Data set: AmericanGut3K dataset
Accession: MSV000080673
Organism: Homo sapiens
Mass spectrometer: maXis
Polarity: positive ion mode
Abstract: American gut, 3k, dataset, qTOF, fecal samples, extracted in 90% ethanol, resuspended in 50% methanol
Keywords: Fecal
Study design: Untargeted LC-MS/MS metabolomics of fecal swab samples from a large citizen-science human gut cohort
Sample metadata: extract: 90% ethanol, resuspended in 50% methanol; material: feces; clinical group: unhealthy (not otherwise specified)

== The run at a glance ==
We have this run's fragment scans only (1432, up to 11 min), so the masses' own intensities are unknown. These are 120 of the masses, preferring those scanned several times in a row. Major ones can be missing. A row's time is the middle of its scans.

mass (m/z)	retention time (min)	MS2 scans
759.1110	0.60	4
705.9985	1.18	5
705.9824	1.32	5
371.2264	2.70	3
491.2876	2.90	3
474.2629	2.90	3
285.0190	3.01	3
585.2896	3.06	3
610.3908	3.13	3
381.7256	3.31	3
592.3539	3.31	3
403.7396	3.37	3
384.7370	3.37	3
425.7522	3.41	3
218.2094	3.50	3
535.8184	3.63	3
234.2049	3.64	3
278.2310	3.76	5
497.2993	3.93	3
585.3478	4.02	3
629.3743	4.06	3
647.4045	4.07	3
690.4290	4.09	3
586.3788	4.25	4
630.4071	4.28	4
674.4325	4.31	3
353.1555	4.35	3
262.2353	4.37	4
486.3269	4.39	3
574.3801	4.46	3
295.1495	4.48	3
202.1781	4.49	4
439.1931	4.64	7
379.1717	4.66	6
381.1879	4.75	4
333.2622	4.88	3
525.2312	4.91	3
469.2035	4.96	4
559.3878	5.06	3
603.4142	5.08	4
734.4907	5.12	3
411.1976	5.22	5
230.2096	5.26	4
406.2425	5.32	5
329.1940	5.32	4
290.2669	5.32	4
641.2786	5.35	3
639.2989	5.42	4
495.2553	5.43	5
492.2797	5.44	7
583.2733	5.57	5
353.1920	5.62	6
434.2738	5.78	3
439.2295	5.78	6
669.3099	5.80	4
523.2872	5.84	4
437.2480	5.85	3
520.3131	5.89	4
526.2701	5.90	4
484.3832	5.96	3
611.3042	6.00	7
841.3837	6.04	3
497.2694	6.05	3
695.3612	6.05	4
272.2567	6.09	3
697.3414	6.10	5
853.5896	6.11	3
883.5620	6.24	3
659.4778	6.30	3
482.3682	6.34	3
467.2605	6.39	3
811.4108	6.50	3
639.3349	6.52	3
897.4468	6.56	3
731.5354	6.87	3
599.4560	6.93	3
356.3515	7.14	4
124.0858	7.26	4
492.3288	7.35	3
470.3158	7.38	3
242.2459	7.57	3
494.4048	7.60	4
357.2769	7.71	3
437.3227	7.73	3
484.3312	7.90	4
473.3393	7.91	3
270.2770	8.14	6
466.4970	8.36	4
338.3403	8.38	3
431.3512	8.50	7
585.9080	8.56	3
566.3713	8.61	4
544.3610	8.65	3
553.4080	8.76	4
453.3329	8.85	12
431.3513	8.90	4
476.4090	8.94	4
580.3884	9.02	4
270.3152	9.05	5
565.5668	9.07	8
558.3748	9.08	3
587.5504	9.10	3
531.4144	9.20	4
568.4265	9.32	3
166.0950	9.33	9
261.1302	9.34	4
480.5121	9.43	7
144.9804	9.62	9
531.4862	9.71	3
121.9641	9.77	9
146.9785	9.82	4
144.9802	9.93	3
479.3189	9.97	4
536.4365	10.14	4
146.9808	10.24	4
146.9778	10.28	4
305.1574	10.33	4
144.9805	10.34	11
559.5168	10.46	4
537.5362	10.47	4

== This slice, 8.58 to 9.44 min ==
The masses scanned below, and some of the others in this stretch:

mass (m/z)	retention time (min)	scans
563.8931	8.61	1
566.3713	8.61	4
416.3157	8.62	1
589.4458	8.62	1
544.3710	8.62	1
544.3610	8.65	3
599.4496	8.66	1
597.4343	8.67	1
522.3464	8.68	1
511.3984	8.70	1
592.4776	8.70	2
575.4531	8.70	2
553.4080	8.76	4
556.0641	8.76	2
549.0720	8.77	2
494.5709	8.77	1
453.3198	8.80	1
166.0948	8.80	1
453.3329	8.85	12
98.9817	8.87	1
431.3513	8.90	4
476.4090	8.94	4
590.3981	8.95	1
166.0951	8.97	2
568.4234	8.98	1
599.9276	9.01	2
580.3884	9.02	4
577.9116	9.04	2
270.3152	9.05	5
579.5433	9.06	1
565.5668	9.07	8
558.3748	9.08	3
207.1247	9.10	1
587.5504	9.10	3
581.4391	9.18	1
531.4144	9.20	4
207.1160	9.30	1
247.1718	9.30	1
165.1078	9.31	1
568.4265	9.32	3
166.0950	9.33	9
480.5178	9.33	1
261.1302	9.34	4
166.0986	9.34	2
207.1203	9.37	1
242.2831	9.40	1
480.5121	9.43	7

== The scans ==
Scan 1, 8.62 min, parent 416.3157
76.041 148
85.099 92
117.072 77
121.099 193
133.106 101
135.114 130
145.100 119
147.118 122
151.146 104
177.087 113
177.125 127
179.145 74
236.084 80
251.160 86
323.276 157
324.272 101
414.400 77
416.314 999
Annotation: Ion formula probably C26H42NO3+. This scan alone may not settle the call.

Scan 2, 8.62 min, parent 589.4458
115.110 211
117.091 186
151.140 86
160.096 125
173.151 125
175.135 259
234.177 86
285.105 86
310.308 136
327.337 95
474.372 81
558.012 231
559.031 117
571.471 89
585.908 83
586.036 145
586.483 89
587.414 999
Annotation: Ion formula probably C36H61O6+. This scan alone may not settle the call. Much of the strong signal is not assigned to this ion.

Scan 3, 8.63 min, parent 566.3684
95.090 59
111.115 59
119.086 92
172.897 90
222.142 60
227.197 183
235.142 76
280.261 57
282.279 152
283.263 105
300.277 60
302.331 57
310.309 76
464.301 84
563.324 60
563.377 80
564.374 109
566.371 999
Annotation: Low-mass fragments fit 119.086 C9H11+.

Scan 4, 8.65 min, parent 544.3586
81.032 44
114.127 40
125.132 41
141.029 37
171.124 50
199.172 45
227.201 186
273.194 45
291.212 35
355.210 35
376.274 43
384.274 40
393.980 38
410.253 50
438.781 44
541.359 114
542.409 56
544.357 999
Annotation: Low-mass fragments fit 141.029 C5H5N2O3+, 125.132 C9H17+, 114.127 C7H16N+.

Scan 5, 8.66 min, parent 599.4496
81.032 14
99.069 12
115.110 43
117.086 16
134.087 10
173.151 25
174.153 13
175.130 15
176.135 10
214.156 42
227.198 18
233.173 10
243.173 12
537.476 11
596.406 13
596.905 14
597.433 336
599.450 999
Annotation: Ion formula probably C32H64NaO8+. This scan alone may not settle the call.

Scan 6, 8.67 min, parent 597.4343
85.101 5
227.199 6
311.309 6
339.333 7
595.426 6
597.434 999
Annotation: Ion formula probably C32H62NaO8+. Another ion of the same compound would help confirm this.

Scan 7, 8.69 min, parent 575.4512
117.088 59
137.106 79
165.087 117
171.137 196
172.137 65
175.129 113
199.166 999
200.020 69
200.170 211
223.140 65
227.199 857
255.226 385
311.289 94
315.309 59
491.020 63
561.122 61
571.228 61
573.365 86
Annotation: Ion formula probably C32H63O8+. This scan alone may not settle the call. Much of the strong signal is not assigned to this ion.

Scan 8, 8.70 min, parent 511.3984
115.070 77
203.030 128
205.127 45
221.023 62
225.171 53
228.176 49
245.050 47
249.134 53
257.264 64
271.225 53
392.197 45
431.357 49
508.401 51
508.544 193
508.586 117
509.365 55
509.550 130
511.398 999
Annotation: Ion formula probably C28H56NaO6+. This scan alone may not settle the call.

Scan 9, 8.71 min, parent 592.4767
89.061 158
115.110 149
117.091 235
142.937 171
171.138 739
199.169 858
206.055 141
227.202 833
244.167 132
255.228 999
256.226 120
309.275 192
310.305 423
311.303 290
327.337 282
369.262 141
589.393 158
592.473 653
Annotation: Ion formula probably C32H66NO8+. This scan alone may not settle the call.

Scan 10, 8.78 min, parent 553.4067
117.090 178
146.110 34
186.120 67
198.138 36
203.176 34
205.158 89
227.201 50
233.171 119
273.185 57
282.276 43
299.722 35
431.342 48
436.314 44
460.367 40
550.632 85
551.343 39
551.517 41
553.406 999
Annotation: Ion formula probably C30H58NaO7+. Another ion of the same compound would help confirm this.

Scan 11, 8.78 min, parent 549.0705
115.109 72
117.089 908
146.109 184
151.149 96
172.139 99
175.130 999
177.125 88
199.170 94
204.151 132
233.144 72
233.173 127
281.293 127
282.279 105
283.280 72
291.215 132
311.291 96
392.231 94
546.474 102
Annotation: Unassigned.

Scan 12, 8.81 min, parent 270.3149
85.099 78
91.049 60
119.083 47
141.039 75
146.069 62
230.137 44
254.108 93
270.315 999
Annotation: Ion formula probably C18H40N+.

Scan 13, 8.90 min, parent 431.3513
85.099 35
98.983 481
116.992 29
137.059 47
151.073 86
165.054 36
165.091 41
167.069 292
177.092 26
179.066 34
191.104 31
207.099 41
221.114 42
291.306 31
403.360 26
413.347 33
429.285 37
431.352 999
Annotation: Ion formula probably C28H47O3+. This scan alone may not settle the call.

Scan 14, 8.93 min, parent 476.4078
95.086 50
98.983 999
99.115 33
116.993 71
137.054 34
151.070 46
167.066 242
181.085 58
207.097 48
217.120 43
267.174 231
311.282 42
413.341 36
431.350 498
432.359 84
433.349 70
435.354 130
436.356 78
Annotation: Mass differences fit C2H7N to 431.350. Low-mass fragments fit 95.086 C7H11+.

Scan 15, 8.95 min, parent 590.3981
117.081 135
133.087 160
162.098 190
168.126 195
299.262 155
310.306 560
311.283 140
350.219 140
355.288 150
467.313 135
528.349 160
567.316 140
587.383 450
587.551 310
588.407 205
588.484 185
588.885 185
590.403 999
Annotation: Ion formula probably C32H57NNaO7+. Another ion of the same compound would help confirm this.

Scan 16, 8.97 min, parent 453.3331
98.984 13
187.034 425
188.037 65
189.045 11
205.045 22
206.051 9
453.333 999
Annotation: Ion formula probably C30H45O3+. This scan alone may not settle the call.

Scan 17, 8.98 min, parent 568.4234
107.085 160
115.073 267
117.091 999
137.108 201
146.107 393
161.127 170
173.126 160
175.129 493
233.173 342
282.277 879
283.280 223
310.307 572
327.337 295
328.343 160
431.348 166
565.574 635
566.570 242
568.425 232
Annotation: Ion formula probably C32H58NO7+. This scan alone may not settle the call. Much of the strong signal is not assigned to this ion.

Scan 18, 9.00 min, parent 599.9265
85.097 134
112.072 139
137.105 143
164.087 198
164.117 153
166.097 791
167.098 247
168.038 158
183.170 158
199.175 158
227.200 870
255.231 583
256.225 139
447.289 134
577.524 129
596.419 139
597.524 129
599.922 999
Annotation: Low-mass fragments fit 166.097 C8H12N3O+, 164.117 C9H14N3+.

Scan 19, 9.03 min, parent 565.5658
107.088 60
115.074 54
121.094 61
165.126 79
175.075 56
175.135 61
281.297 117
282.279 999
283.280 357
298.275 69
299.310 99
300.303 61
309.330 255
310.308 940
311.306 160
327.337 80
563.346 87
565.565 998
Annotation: Ion formula probably C36H73N2O2+.
Possible structures for C36H72N2O2 [M+H]+ (probability):
N-[2-(hexadecanoylamino)ethyl]octadecanamide, CCCCCCCCCCCCCCCCCC(=O)NCCNC(=O)CCCCCCCCCCCCCCC 0.29
N-[4-(hexadecanoylamino)butyl]hexadecanamide, CCCCCCCCCCCCCCCC(=O)NCCCCNC(=O)CCCCCCCCCCCCCCC 0.07
not listed 0.64
Fragment ions:
165.126 C11H17O+
282.279 C18H36NO+
310.308 C20H40NO+
311.306 C19H39N2O+
327.337 C20H43N2O+
565.565 C36H73N2O2+ precursor

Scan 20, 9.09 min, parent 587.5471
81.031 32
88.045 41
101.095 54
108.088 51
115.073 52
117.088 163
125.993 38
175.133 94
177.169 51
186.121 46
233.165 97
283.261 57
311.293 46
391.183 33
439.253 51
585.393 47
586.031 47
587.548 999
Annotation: Ion formula probably C36H72N2NaO2+. Another ion of the same compound would help confirm this.

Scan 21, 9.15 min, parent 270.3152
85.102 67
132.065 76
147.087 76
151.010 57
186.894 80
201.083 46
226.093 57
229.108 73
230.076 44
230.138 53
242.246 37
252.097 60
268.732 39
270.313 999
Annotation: Ion formula probably C18H40N+.

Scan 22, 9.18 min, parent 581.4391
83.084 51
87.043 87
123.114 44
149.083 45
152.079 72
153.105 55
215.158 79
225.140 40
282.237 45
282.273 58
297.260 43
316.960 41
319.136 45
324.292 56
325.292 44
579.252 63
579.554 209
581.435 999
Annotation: Ion formula probably C32H62NaO7+. This scan alone may not settle the call.

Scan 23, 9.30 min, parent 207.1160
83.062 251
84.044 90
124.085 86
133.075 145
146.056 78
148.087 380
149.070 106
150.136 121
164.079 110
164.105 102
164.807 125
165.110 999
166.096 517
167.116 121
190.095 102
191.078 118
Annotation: Not annotated.

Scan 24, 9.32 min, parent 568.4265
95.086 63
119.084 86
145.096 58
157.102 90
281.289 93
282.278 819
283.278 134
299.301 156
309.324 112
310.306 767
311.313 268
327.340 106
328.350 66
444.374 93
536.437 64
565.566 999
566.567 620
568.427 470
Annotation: Low-mass fragments fit 157.102 C12H13+, 145.096 C6H13N2O2+, 95.086 C7H11+.

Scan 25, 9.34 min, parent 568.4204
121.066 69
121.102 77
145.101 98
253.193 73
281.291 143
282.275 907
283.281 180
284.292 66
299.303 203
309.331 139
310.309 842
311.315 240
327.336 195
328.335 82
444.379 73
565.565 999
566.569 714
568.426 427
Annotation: Low-mass fragments fit 145.101 C11H13+, 121.102 C9H13+.

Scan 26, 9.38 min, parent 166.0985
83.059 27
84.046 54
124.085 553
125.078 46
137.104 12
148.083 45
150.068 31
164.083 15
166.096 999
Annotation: Ion formula probably C8H12N3O+. This scan alone may not settle the call.

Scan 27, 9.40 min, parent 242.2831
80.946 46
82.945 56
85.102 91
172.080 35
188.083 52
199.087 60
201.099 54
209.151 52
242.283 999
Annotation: Ion formula probably C16H36N+.

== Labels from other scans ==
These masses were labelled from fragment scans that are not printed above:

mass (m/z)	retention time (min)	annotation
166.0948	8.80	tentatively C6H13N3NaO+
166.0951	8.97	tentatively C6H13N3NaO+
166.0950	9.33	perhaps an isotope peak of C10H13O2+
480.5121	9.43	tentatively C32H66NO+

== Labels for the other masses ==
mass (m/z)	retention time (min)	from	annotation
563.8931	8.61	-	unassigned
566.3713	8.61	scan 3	unassigned
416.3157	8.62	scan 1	tentatively C26H42NO3+
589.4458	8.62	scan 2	tentatively C36H61O6+ (the spectrum may be mixed)
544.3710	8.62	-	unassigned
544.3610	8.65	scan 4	unassigned
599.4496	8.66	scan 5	tentatively C32H64NaO8+
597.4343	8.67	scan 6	tentatively C32H62NaO8+
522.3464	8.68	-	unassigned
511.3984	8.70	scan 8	tentatively C28H56NaO6+
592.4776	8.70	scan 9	tentatively C32H66NO8+
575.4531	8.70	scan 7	tentatively C32H63O8+ (the spectrum may be mixed)
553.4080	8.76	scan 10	tentatively C30H58NaO7+
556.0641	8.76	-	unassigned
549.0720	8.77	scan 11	unassigned
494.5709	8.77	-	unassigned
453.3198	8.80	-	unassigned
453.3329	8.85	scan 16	tentatively C30H45O3+
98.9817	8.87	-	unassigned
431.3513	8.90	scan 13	tentatively C28H47O3+
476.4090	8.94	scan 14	unassigned
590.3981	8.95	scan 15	tentatively C32H57NNaO7+
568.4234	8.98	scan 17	tentatively C32H58NO7+ (the spectrum may be mixed)
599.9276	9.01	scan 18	unassigned
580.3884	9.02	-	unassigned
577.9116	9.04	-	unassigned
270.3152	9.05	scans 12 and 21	tentatively C18H40N+
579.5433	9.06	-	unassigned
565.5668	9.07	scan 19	tentatively C36H73N2O2+
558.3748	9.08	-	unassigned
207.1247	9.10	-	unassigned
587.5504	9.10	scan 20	tentatively C36H72N2NaO2+
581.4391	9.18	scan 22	tentatively C32H62NaO7+
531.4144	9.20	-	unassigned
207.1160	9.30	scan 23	unassigned
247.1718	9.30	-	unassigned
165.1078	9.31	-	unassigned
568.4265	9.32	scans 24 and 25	unassigned
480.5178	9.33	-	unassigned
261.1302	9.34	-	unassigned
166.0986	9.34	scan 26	tentatively C8H12N3O+
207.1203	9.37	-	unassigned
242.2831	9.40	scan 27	tentatively C16H36N+